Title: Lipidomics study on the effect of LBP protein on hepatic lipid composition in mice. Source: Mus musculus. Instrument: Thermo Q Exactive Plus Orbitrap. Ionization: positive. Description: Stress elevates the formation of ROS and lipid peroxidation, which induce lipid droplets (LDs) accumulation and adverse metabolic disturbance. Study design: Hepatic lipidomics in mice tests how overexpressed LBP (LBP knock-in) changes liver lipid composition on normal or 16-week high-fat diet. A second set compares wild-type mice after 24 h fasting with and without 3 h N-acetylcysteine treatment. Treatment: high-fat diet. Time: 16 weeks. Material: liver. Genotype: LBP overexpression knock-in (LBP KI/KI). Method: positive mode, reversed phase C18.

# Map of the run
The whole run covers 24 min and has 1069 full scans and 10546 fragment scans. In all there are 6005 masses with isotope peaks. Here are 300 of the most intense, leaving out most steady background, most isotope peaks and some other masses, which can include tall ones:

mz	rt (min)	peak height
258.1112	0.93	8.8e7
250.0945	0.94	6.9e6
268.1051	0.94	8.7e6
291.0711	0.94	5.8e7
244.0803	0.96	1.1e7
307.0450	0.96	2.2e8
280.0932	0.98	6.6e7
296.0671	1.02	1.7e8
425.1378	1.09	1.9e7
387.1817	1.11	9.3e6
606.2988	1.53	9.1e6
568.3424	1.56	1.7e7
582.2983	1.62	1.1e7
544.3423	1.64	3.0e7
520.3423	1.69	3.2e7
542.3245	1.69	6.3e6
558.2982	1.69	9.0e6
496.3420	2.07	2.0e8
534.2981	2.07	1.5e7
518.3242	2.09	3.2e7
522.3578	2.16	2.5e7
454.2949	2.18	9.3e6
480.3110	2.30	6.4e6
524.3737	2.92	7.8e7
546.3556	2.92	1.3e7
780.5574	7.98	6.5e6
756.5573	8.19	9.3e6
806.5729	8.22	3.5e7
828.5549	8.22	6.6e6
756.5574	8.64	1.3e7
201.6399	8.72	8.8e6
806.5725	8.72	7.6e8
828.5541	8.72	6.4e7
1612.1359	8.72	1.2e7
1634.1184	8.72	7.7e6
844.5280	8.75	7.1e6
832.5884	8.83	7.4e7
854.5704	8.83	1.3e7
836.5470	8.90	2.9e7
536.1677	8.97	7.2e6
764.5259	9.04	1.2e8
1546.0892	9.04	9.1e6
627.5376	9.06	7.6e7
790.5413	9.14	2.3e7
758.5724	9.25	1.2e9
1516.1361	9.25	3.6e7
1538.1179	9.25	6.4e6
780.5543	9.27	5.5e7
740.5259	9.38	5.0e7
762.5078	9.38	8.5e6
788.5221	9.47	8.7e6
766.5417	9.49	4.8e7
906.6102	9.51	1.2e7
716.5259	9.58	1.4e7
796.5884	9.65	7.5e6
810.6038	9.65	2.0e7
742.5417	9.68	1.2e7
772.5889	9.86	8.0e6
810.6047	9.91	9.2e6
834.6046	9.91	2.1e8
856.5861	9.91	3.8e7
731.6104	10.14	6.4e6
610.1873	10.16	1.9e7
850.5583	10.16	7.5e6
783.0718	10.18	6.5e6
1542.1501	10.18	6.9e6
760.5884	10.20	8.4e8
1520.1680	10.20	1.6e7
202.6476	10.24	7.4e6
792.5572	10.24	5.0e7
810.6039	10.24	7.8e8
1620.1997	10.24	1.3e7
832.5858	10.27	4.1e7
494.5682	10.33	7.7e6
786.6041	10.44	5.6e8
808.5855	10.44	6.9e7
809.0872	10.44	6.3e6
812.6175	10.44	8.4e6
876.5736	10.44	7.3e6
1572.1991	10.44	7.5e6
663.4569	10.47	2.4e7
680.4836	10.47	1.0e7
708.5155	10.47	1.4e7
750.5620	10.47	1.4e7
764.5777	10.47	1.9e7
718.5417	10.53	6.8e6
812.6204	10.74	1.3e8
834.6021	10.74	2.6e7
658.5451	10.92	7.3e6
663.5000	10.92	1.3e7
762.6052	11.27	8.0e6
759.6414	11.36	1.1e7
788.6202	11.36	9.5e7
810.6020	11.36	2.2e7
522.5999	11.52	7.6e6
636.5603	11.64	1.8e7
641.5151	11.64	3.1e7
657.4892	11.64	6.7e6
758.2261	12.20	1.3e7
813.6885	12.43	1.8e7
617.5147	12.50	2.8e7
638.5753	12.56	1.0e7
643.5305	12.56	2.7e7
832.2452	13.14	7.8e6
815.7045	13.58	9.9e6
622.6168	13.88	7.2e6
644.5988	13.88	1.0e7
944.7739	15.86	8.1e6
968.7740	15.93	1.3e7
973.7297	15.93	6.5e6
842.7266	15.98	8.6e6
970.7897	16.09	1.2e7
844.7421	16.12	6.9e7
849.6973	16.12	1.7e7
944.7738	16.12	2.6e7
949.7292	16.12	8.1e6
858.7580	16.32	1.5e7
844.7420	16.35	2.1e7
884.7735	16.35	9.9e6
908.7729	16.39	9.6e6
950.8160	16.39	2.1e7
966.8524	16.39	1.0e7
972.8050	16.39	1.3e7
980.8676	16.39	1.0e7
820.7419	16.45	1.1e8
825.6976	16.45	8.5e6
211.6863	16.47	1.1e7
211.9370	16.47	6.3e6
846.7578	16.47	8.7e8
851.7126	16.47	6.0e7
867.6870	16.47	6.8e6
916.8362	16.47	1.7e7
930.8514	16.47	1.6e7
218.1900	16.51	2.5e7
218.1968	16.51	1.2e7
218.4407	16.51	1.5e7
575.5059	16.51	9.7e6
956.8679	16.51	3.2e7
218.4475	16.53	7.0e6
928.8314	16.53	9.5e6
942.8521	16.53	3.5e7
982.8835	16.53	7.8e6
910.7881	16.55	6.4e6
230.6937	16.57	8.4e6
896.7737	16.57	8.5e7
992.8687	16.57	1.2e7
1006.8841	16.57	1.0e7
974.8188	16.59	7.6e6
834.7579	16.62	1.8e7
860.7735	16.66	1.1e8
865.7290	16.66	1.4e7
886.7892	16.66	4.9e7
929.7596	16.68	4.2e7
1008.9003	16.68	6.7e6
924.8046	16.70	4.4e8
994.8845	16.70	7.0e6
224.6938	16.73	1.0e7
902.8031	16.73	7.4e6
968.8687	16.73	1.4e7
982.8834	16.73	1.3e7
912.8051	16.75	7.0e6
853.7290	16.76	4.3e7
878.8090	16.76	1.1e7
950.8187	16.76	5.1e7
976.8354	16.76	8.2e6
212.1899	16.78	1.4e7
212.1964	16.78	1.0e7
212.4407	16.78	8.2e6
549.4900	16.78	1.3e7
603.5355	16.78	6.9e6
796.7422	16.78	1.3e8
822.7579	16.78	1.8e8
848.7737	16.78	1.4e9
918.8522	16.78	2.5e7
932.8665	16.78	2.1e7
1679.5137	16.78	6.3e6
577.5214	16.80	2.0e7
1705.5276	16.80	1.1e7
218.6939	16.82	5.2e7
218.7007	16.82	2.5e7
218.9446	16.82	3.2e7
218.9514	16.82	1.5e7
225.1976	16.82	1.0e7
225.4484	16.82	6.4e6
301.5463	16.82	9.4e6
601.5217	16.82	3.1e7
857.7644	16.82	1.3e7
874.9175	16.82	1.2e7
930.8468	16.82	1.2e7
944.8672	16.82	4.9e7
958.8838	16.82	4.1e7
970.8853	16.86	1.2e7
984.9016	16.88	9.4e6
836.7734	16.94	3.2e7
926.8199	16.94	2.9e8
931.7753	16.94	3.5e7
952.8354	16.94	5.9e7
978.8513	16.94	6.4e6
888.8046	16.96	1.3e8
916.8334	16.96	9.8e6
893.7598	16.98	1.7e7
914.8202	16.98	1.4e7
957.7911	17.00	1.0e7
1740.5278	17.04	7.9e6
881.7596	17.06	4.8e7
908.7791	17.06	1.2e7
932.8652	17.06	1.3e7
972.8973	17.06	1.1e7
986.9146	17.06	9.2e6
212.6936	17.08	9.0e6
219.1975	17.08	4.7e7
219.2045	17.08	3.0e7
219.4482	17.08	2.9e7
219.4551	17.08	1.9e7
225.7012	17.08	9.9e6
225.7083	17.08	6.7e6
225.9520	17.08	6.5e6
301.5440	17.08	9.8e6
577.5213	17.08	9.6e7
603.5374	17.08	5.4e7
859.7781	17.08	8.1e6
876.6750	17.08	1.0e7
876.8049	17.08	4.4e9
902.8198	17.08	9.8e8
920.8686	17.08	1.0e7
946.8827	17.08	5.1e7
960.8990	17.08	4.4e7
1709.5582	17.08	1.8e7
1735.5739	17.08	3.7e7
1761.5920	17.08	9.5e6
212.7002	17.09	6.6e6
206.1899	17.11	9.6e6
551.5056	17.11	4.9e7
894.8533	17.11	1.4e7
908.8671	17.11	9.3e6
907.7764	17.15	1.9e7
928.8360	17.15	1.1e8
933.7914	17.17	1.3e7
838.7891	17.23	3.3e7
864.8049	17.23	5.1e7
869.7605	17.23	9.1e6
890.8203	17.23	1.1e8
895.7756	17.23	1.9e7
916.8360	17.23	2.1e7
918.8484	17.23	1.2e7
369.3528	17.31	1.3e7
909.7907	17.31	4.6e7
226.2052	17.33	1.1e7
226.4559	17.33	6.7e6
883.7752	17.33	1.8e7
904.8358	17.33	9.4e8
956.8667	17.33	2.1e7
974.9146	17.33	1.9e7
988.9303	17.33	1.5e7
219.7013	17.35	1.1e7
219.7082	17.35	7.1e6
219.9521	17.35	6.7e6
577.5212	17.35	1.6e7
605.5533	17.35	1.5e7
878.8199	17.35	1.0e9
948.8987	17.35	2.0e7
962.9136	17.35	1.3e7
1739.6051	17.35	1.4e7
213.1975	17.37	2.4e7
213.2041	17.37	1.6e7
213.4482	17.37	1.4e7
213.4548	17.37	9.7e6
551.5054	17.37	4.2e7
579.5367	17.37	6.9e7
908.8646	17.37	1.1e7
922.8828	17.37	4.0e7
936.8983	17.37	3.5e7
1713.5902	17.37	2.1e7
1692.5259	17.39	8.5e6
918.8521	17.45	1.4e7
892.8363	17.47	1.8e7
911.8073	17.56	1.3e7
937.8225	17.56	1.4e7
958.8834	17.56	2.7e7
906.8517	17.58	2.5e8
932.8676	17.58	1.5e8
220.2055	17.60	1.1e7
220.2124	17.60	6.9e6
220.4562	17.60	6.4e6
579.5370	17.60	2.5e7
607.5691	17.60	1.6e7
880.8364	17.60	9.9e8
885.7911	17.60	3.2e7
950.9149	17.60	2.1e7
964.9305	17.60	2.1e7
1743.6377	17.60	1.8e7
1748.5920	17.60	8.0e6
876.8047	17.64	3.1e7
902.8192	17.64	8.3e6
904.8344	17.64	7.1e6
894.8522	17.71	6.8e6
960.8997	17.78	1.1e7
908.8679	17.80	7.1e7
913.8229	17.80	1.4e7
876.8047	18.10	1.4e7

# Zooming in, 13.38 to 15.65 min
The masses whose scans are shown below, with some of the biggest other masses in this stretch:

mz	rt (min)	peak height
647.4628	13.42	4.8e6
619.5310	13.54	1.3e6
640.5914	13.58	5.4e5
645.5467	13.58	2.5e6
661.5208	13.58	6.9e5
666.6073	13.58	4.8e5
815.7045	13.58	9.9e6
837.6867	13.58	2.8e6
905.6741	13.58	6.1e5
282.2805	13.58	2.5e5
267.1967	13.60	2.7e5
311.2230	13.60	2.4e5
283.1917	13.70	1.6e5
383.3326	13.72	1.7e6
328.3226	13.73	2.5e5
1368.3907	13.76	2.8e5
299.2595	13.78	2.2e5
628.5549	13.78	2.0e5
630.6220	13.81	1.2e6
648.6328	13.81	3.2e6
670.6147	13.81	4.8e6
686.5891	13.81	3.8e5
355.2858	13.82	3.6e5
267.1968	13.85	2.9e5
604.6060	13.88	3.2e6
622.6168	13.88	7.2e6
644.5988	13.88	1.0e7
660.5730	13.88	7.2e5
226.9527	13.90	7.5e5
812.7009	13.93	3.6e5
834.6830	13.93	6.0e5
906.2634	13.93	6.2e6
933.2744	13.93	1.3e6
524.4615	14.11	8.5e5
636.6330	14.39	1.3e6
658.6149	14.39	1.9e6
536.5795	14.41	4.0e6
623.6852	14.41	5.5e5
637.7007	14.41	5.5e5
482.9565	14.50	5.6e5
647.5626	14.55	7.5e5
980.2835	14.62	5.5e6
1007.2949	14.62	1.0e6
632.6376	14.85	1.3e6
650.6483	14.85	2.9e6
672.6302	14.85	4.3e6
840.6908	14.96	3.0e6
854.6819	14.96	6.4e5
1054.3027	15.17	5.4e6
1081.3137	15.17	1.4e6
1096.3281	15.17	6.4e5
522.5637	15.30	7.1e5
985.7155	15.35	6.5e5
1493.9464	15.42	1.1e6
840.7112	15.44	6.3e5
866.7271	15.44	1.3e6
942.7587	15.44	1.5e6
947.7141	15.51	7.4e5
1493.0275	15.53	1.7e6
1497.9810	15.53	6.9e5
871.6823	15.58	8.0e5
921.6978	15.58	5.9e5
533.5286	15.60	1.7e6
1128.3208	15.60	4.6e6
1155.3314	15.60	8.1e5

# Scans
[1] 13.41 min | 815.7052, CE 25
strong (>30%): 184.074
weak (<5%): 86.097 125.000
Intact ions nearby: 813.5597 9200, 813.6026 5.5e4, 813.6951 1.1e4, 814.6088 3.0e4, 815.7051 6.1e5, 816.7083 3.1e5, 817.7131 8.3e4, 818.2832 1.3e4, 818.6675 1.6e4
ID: Lipid SM 42:1;O2 (C47H95N2O6P, [M+H]+); chains and positions are not fixed.
Annotated peaks:
  86.097 C5H12N+
  184.074 C5H15NO4P+

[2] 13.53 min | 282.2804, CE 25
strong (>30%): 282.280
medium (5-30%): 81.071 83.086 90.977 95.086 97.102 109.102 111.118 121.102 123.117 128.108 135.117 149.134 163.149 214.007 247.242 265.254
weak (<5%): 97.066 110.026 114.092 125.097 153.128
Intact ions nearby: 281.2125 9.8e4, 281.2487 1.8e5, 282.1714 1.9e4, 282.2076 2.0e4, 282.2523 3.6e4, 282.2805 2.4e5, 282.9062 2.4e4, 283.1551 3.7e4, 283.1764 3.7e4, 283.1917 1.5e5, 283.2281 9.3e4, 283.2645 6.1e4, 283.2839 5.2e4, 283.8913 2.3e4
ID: Ion formula C18H36NO+; adduct and structure open. Class: Fatty Acyls.
Annotated peaks:
  81.071 C6H9+
  83.086 C6H11+ (C12H25NO lost)
  95.086 C7H11+ (C11H25NO lost)
  97.066 C6H9O+ (C12H27N lost)
  97.102 C7H13+ (C11H23NO lost)
  109.102 C8H13+ (C10H23NO lost)
  111.118 C8H15+ (C10H21NO lost)
  114.092 C6H12NO+ (C12H24 lost)
  121.102 C9H13+
  123.117 C9H15+ (C9H21NO lost)
  125.097 C8H13O+ (C10H23N lost)
  128.108 C7H14NO+ (C11H22 lost)
  135.117 C10H15+
  149.134 C11H17+
  153.128 C10H17O+ (C8H19N lost)
  265.254 C18H33O+ (NH3 lost)
  282.280 precursor

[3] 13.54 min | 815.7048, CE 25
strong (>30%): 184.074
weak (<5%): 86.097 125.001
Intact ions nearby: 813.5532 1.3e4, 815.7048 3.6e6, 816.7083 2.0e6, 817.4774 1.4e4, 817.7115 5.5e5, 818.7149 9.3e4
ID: Lipid SM 42:1;O2 (C47H95N2O6P, [M+H]+); chains and positions are not fixed.
Annotated peaks:
  86.097 C5H12N+
  184.074 C5H15NO4P+

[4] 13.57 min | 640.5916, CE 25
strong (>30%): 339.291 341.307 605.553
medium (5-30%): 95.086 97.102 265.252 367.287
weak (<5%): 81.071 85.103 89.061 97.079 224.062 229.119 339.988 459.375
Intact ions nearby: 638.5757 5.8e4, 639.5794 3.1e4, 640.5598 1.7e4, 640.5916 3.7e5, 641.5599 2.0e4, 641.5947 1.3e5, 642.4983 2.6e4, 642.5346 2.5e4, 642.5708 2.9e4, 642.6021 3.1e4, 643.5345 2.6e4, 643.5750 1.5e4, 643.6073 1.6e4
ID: Fragments are those of a diacylglycerol. Mass fits DG 18:0_18:1, C39H74O5, as [M+NH4]+.
Annotated peaks:
  81.071 C6H9+
  85.103 C6H13+
  95.086 C7H11+
  97.102 C7H13+
  339.291 C21H39O3+
  341.307 C21H41O3+
  605.553 C39H73O4+ (H2O + NH3 lost)

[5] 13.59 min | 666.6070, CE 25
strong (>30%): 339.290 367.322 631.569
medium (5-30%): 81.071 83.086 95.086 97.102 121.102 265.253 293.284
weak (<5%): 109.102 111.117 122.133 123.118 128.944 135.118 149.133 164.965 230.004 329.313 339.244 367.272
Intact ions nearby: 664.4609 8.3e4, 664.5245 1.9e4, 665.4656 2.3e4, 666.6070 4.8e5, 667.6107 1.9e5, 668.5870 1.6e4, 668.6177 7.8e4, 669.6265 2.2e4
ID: Fragments are those of a diacylglycerol. Mass fits DG 18:1_20:1, C41H76O5, as [M+NH4]+. Double-bond positions are not determined.
Annotated peaks:
  81.071 C6H9+
  83.086 C6H11+
  95.086 C7H11+
  97.102 C7H13+
  121.102 C9H13+
  123.118 C9H15+
  367.322 C23H43O3+
  631.569 C41H75O4+ (H2O + NH3 lost)

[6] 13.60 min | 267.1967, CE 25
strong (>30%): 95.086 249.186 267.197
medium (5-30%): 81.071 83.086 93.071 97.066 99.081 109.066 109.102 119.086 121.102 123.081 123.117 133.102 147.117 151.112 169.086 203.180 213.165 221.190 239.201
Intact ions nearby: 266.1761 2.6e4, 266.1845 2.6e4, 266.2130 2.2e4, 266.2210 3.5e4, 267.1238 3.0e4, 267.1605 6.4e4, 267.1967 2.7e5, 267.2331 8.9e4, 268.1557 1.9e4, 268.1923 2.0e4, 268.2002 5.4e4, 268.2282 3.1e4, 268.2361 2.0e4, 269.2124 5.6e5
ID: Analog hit: FA 18:2;O | [M+H]+ | delta -30.0470 | -C2H6. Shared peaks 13, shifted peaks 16. Ion C16H27O3+, neutral C16H26O3. The scaffold is a hypothesis.
Annotated peaks:
  81.071 C6H9+ (C10H18O3 lost)
  83.086 C6H11+ (C10H16O3 lost)
  93.071 C7H9+ (C9H18O3 lost)
  95.086 C7H11+ (C9H16O3 lost)
  97.066 C6H9O+ (C10H18O2 lost)
  99.081 C6H11O+ (C10H16O2 lost)
  109.066 C7H9O+ (C9H18O2 lost)
  109.102 C8H13+ (C8H14O3 lost)
  119.086 C9H11+ (C7H16O3 lost)
  121.102 C9H13+ (C7H14O3 lost)
  123.081 C8H11O+ (C8H16O2 lost)
  123.117 C9H15+ (C7H12O3 lost)
  133.102 C10H13+ (C6H14O3 lost)
  147.117 C11H15+ (C5H12O3 lost)
  151.112 C10H15O+ (C6H12O2 lost)
  203.180 C15H23+ (CH2O2 + H2O lost)
  213.165 C16H21+ (3 H2O lost)
  249.186 C16H25O2+ (H2O lost)
  267.197 precursor

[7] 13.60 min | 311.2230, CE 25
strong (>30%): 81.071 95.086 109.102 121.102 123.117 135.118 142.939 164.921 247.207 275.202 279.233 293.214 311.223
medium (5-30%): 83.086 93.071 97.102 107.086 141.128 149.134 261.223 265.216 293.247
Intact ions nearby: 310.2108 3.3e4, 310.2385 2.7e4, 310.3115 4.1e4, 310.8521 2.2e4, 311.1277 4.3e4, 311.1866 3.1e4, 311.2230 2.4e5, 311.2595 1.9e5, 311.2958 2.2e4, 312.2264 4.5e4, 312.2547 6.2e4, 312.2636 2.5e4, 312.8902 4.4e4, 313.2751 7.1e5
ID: Ion formula C18H31O4+; adduct and structure open.
Annotated peaks:
  81.071 C6H9+
  83.086 C6H11+
  93.071 C7H9+
  95.086 C7H11+
  97.102 C7H13+
  107.086 C8H11+
  109.102 C8H13+
  121.102 C9H13+ (C9H18O4 lost)
  123.117 C9H15+ (C9H16O4 lost)
  135.118 C10H15+ (C8H16O4 lost)
  141.128 C9H17O+ (C9H14O3 lost)
  149.134 C11H17+ (C7H14O4 lost)
  247.207 C17H27O+ (CH2O2 + H2O lost)
  275.202 C18H27O2+ (2 H2O lost)
  293.214 C18H29O3+ (H2O lost)
  311.223 precursor

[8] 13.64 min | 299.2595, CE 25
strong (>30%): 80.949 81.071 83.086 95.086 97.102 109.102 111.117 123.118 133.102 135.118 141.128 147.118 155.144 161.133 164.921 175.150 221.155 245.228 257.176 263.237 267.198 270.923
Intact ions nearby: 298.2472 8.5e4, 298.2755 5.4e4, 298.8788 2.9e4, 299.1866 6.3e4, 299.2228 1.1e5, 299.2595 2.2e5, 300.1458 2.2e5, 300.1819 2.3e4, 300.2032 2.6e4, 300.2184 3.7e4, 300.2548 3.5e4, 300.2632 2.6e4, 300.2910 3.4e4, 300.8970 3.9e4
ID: Ion formula C18H35O3+; adduct and structure open.
Structure candidates for C18H34O3 [M+H]+, most likely first:
  12-Oxooctadecanoic acid, CCCCCCC(=O)CCCCCCCCCCC(=O)O: 0.07
  10-Oxooctadecanoic acid, CCCCCCCCC(=O)CCCCCCCCC(=O)O: 0.03
  something else: 0.90
Annotated peaks:
  81.071 C6H9+
  83.086 C6H11+
  95.086 C7H11+
  97.102 C7H13+
  109.102 C8H13+ (C10H22O3 lost)
  111.117 C8H15+ (C10H20O3 lost)
  123.118 C9H15+ (C9H20O3 lost)
  133.102 C10H13+
  135.118 C10H15+
  141.128 C9H17O+ (C9H18O2 lost)
  147.118 C11H15+
  155.144 C10H19O+ (C8H16O2 lost)
  161.133 C12H17+
  245.228 C18H29+ (3 H2O lost)

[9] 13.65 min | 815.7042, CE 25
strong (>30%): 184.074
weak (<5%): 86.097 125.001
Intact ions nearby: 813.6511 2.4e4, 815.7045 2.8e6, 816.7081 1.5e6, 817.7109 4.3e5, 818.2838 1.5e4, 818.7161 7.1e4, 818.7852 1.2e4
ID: Lipid SM 42:1;O2 (C47H95N2O6P, [M+H]+); chains and positions are not fixed.
Annotated peaks:
  86.097 C5H12N+
  184.074 C5H15NO4P+

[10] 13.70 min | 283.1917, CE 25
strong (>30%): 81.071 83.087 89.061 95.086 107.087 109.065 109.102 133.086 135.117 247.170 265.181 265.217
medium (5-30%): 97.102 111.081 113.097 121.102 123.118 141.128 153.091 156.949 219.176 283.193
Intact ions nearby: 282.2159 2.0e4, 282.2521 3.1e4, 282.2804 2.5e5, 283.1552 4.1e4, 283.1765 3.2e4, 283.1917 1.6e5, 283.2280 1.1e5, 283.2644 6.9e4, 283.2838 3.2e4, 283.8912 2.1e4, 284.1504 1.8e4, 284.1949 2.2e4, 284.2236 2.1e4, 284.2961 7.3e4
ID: C16H27O4+; most likely C16H26O4 as [M+H]+. No structure assigned. The spectrum may be mixed.
Annotated peaks:
  81.071 C6H9+
  83.087 C6H11+
  95.086 C7H11+ (C9H16O4 lost)
  97.102 C7H13+ (C9H14O4 lost)
  107.087 C8H11+ (C8H16O4 lost)
  109.065 C7H9O+ (C9H18O3 lost)
  109.102 C8H13+ (C8H14O4 lost)
  111.081 C7H11O+ (C9H16O3 lost)
  113.097 C7H13O+ (C9H14O3 lost)
  121.102 C9H13+ (C7H14O4 lost)
  123.118 C9H15+ (C7H12O4 lost)
  135.117 C10H15+ (C6H12O4 lost)
  141.128 C9H17O+ (C7H10O3 lost)
  153.091 C9H13O2+ (C7H14O2 lost)
  219.176 C15H23O+ (CH2O2 + H2O lost)
  265.181 C16H25O3+ (H2O lost)
  283.193 precursor

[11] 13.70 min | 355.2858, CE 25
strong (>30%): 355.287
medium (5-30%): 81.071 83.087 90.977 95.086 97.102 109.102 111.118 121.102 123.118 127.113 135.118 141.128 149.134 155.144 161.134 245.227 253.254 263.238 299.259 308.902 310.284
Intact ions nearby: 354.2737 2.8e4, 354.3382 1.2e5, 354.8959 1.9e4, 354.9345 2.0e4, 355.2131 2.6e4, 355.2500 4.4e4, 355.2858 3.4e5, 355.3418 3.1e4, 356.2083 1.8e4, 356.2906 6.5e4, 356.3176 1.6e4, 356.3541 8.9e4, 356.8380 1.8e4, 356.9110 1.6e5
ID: Ion formula C21H39O4+; adduct and structure open.
Annotated peaks:
  81.071 C6H9+
  83.087 C6H11+
  95.086 C7H11+
  97.102 C7H13+
  109.102 C8H13+
  111.118 C8H15+
  121.102 C9H13+
  123.118 C9H15+
  127.113 C8H15O+
  135.118 C10H15+
  141.128 C9H17O+
  149.134 C11H17+
  155.144 C10H19O+
  161.134 C12H17+
  253.254 C17H33O+ (C4H6O3 lost)
  263.238 C18H31O+ (C3H8O3 lost)
  355.287 precursor

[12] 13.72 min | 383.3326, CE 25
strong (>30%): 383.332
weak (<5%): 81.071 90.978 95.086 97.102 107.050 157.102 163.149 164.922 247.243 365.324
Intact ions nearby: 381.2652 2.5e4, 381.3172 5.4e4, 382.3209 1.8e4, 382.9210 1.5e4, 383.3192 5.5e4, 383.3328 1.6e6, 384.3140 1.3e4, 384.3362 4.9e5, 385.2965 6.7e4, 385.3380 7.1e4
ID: Ion formula C27H43O+; adduct and structure open.
Annotated peaks:
  81.071 C6H9+
  95.086 C7H11+
  97.102 C7H13+
  107.050 C7H7O+
  157.102 C12H13+
  163.149 C12H19+
  365.324 C27H41+ (H2O lost)
  383.332 precursor

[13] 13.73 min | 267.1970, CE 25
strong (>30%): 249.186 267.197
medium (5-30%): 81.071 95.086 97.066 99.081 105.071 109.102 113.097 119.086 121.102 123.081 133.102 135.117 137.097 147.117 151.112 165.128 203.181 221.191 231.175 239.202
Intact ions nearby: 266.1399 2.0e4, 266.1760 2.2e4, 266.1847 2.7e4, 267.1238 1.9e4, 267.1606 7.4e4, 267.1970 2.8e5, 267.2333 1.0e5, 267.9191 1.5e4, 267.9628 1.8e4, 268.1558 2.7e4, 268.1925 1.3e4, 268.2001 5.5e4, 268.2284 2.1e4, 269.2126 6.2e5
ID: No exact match. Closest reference: FA 18:2;O ([M+H]+ 297.2424), shifted by -30.0470 (-C2H6). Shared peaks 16, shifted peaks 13. Ion C16H27O3+, neutral C16H26O3. The scaffold is a hypothesis.
Annotated peaks:
  81.071 C6H9+ (C10H18O3 lost)
  95.086 C7H11+ (C9H16O3 lost)
  97.066 C6H9O+ (C10H18O2 lost)
  99.081 C6H11O+ (C10H16O2 lost)
  105.071 C8H9+ (C8H18O3 lost)
  109.102 C8H13+ (C8H14O3 lost)
  119.086 C9H11+ (C7H16O3 lost)
  121.102 C9H13+ (C7H14O3 lost)
  123.081 C8H11O+ (C8H16O2 lost)
  133.102 C10H13+ (C6H14O3 lost)
  135.117 C10H15+ (C6H12O3 lost)
  137.097 C9H13O+ (C7H14O2 lost)
  151.112 C10H15O+ (C6H12O2 lost)
  165.128 C11H17O+ (C5H10O2 lost)
  203.181 C15H23+ (CH2O2 + H2O lost)
  221.191 C15H25O+ (CH2O2 lost)
  231.175 C16H23O+ (2 H2O lost)
  249.186 C16H25O2+ (H2O lost)
  267.197 precursor

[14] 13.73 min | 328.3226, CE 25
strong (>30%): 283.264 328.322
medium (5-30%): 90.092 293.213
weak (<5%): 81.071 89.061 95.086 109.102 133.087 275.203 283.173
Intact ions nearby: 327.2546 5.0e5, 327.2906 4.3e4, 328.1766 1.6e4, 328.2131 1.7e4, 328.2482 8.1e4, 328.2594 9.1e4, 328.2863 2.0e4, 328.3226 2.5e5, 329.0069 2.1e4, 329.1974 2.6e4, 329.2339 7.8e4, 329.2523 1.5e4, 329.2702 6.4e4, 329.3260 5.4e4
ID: Ion formula C20H42NO2+; adduct and structure open.
Structure candidates for C20H41NO2 [M+H]+, most likely first:
  2-(dimethylamino)ethyl hexadecanoate, CCCCCCCCCCCCCCCC(=O)OCCN(C)C: 0.25
  1-(dimethylamino)ethyl hexadecanoate, CCCCCCCCCCCCCCCC(=O)OC(C)N(C)C: 0.07
  N-ethyl-N-(2-hydroxyethyl)hexadecanamide, CCCCCCCCCCCCCCCC(=O)N(CC)CCO: 0.06
  something else: 0.62
Annotated peaks:
  81.071 C6H9+
  90.092 C4H12NO+
  95.086 C7H11+
  109.102 C8H13+
  283.264 C18H35O2+ (C2H7N lost)
  328.322 precursor

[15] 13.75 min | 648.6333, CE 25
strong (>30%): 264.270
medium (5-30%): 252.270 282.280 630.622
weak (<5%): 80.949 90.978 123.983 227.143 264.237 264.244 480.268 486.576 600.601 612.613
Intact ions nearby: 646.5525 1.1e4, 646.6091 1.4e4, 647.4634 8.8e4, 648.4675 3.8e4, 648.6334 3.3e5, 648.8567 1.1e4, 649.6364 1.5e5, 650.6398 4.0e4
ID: ceramide; Cer 18:1;O2/24:1; C42H81NO3; [M+H]+. Double-bond positions are not determined.
Annotated peaks:
  252.270 C17H34N+
  282.280 C18H36NO+
  630.622 C42H80NO2+ (H2O lost)

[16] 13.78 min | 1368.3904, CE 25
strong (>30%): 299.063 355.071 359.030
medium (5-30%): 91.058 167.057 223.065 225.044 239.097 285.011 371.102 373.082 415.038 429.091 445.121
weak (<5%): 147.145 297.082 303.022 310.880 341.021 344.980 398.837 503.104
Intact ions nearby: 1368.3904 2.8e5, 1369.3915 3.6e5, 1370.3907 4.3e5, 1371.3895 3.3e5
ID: Likely siloxane background ion.

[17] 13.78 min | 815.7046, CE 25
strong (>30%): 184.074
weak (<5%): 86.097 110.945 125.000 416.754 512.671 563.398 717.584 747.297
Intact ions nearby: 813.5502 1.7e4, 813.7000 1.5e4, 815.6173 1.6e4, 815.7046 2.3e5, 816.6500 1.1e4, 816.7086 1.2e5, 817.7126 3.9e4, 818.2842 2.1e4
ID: Lipid: SM 42:1;O2 (C47H95N2O6P, [M+H]+).
Annotated peaks:
  86.097 C5H12N+
  184.074 C5H15NO4P+

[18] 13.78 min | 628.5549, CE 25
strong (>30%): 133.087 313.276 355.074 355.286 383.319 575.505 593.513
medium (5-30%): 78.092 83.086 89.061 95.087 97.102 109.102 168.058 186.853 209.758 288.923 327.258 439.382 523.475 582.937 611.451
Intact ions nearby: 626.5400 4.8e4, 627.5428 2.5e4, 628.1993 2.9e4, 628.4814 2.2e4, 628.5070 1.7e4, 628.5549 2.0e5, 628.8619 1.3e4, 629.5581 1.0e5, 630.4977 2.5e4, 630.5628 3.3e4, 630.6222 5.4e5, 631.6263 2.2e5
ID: [M+NH4]+ of TG 34:0, C37H70O6 (rule-based lipid annotation).
Annotated peaks:
  83.086 C6H11+
  95.087 C7H11+
  97.102 C7H13+
  109.102 C8H13+
  313.276 C19H37O3+
  327.258 C22H33NO+•
  355.286 C21H39O4+
  383.319 C23H43O4+
  439.382 C27H51O4+ (C10H23NO2 lost)
  523.475 C33H63O4+ (C4H11NO2 lost)

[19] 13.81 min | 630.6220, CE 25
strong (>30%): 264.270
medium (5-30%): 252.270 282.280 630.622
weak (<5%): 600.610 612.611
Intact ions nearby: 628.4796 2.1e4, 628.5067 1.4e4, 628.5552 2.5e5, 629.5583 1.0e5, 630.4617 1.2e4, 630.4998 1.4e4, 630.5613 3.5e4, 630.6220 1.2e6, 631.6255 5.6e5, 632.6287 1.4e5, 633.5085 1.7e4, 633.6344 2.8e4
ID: Appears at about the same time as scan 15, and the two masses fit one molecule, C42H81NO3, as [M+H]+ there and [M+H-H2O]+ here. Level 3: Cer 18:1;O2/24:1 | C42H81NO3 | [M+H-H2O]+.
Annotated peaks:
  612.611 C42H78NO+ (H2O lost)
  630.622 precursor

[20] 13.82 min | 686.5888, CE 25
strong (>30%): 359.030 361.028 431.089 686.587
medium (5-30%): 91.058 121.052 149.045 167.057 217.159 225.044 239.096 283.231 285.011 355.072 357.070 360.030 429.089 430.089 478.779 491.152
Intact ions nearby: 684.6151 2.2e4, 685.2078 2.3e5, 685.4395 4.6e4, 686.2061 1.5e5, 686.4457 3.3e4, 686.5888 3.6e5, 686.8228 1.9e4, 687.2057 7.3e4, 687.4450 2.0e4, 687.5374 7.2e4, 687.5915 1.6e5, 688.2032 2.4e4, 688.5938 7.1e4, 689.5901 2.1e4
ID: Comes out with scan 15, and together they fit one molecule, C42H81NO3, as [M+H]+ there and [M+K]+ here. The ion is then C42H81KNO3+.

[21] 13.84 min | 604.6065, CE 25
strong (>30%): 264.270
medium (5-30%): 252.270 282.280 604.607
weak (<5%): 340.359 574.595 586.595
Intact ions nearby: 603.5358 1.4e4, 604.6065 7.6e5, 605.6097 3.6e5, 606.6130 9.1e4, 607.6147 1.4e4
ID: Lipid: Cer 18:1;O2/22:0 (C40H79NO3, [M+H-H2O]+).
Annotated peaks:
  252.270 C17H34N+
  604.607 precursor

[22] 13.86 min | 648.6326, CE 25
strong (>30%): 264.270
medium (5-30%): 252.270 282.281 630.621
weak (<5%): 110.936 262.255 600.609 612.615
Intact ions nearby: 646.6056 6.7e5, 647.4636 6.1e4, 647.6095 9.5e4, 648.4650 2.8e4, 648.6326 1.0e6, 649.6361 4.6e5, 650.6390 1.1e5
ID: [M+H]+ of Cer 18:1;O2/24:1, C42H81NO3 (rule-based lipid annotation). Double-bond positions are not determined.
Annotated peaks:
  282.281 C18H36NO+
  612.615 C42H78NO+ (2 H2O lost)
  630.621 C42H80NO2+ (H2O lost)

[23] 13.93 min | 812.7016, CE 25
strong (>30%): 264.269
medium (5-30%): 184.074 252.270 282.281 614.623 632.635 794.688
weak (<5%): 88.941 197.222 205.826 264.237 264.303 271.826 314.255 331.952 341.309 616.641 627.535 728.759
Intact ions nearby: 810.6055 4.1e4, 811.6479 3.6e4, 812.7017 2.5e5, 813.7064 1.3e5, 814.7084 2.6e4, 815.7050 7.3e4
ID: [M+H]+ of HexCer 18:1;O2/24:0, C48H93NO8 (rule-based lipid annotation).
Annotated peaks:
  252.270 C17H34N+
  282.281 C18H36NO+

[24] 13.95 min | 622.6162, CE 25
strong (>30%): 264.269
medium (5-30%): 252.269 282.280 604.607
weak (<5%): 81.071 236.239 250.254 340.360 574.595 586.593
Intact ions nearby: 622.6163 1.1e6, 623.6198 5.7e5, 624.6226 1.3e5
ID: Elutes with scan 21, and together they fit one molecule, C40H79NO3, as [M+H-H2O]+ there and [M+H]+ here. Lipid: Cer 18:1;O2/22:0 (C40H79NO3, [M+H]+). Double-bond positions are not determined.
Annotated peaks:
  604.607 C40H78NO2+ (H2O lost)

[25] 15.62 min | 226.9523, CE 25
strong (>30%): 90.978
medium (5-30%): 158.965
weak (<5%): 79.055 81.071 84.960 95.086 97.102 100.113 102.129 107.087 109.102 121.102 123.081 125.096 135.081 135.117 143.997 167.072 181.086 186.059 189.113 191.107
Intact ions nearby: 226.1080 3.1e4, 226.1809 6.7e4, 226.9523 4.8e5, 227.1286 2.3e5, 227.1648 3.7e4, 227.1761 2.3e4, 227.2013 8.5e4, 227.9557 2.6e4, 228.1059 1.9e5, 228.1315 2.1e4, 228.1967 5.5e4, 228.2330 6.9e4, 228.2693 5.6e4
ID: Likely salt cluster ion.

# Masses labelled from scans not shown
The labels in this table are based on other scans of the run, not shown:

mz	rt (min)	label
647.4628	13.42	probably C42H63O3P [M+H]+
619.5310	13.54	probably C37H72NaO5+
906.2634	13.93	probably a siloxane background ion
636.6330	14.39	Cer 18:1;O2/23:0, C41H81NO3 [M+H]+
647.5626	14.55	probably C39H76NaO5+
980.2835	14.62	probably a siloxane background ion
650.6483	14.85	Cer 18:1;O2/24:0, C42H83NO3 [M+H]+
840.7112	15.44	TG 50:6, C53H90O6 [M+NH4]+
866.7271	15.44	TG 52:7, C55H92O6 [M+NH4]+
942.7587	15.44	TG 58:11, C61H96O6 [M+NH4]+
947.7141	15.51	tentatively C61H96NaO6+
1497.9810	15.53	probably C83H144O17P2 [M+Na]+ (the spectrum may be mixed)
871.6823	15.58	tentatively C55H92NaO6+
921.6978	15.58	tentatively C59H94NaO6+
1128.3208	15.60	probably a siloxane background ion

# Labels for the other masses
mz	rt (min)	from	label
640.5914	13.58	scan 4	DG 18:0_18:1, C39H74O5 [M+NH4]+
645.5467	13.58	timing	probably [M+Na]+ of the molecule that gives 640.5914 (DG 18:0_18:1)
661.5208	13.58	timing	probably [M+K]+ of the molecule that gives 640.5914 (DG 18:0_18:1)
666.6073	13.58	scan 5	DG 18:1_20:1, C41H76O5 [M+NH4]+
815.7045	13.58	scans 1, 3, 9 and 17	SM 42:1;O2, C47H95N2O6P [M+H]+
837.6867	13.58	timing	probably [M+Na]+ of the molecule that gives 815.7045 (SM 42:1;O2)
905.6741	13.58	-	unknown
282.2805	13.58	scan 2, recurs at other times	C18H36NO+ (perhaps background, or a peak's tail)
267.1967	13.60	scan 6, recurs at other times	probably C16H26O3 [M+H]+ (perhaps background, or a peak's tail)
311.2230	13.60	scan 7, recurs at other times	C18H31O4+ (perhaps background, or a peak's tail)
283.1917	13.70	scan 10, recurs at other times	probably C16H26O4 [M+H]+ (the spectrum may be mixed) (perhaps background, or a peak's tail)
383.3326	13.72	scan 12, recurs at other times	C27H43O+ (perhaps background, or a peak's tail)
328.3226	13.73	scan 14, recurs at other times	C20H42NO2+ (perhaps background, or a peak's tail)
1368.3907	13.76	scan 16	probably a siloxane background ion
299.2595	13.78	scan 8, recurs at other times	C18H35O3+ (perhaps background, or a peak's tail)
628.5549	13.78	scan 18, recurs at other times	TG 34:0, C37H70O6 [M+NH4]+ (perhaps background, or a peak's tail)
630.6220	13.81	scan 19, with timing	probably [M+H-H2O]+ of the molecule that gives 648.6328 (Cer 18:1;O2/24:1)
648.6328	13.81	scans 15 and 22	Cer 18:1;O2/24:1, C42H81NO3 [M+H]+
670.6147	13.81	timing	probably [M+Na]+ of the molecule that gives 648.6328 (Cer 18:1;O2/24:1)
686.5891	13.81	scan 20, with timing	probably [M+K]+ of the molecule that gives 648.6328 (Cer 18:1;O2/24:1)
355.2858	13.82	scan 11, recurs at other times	C21H39O4+ (perhaps background, or a peak's tail)
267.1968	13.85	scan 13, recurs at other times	probably C16H26O3 [M+H]+ (perhaps background, or a peak's tail)
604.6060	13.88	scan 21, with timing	probably [M+H-H2O]+ of the molecule that gives 622.6168 (Cer 18:1;O2/22:0)
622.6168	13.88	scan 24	Cer 18:1;O2/22:0, C40H79NO3 [M+H]+
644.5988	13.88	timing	probably [M+Na]+ of the molecule that gives 622.6168 (Cer 18:1;O2/22:0)
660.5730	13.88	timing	probably [M+K]+ of the molecule that gives 622.6168 (Cer 18:1;O2/22:0)
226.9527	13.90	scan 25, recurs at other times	probably a salt cluster ion (perhaps background, or a peak's tail)
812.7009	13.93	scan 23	HexCer 18:1;O2/24:0, C48H93NO8 [M+H]+
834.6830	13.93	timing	probably [M+Na]+ of the molecule that gives 812.7009 (HexCer 18:1;O2/24:0)
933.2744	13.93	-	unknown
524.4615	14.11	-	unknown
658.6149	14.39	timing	probably [M+Na]+ of the molecule that gives 636.6330 (Cer 18:1;O2/23:0)
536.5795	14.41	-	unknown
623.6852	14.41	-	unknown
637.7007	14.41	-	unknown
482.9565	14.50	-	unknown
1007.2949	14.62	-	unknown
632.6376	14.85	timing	probably [M+H-H2O]+ of the molecule that gives 650.6483 (Cer 18:1;O2/24:0)
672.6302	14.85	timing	probably [M+Na]+ of the molecule that gives 650.6483 (Cer 18:1;O2/24:0)
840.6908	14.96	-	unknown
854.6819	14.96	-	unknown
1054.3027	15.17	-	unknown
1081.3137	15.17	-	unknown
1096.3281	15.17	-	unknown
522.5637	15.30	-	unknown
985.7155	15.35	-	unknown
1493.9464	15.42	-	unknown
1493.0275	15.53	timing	probably [M+NH4]+ of the molecule that gives 1497.9810 (C83H144O17P2)
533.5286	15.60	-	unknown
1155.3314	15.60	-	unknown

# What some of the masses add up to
- At 13.58 min, 2 masses probably come from one molecule, SM 42:1;O2 (C47H95N2O6P): 815.7045 [M+H]+ and 837.6867 [M+Na]+.
- At 13.58 min, 3 masses probably come from one molecule, DG 18:0_18:1 (C39H74O5): 640.5914 [M+NH4]+, 645.5467 [M+Na]+ and 661.5208 [M+K]+.
- At 13.81 min, 4 masses probably come from one molecule, Cer 18:1;O2/24:1 (C42H81NO3): 648.6328 [M+H]+, 670.6147 [M+Na]+, 686.5891 [M+K]+ and 630.6220 [M+H-H2O]+.
- At 13.88 min, 4 masses probably come from one molecule, Cer 18:1;O2/22:0 (C40H79NO3): 622.6168 [M+H]+, 644.5988 [M+Na]+, 660.5730 [M+K]+ and 604.6060 [M+H-H2O]+.
- At 13.93 min, 2 masses probably come from one molecule, HexCer 18:1;O2/24:0 (C48H93NO8): 812.7009 [M+H]+ and 834.6830 [M+Na]+.
- At 14.39 min, 2 masses probably come from one molecule, Cer 18:1;O2/23:0 (C41H81NO3): 636.6330 [M+H]+ and 658.6149 [M+Na]+.
- At 14.85 min, 3 masses probably come from one molecule, Cer 18:1;O2/24:0 (C42H83NO3): 650.6483 [M+H]+, 672.6302 [M+Na]+ and 632.6376 [M+H-H2O]+.
- At 15.53 min, 2 masses probably come from one molecule, C83H144O17P2: 1497.9810 [M+Na]+ and 1493.0275 [M+NH4]+.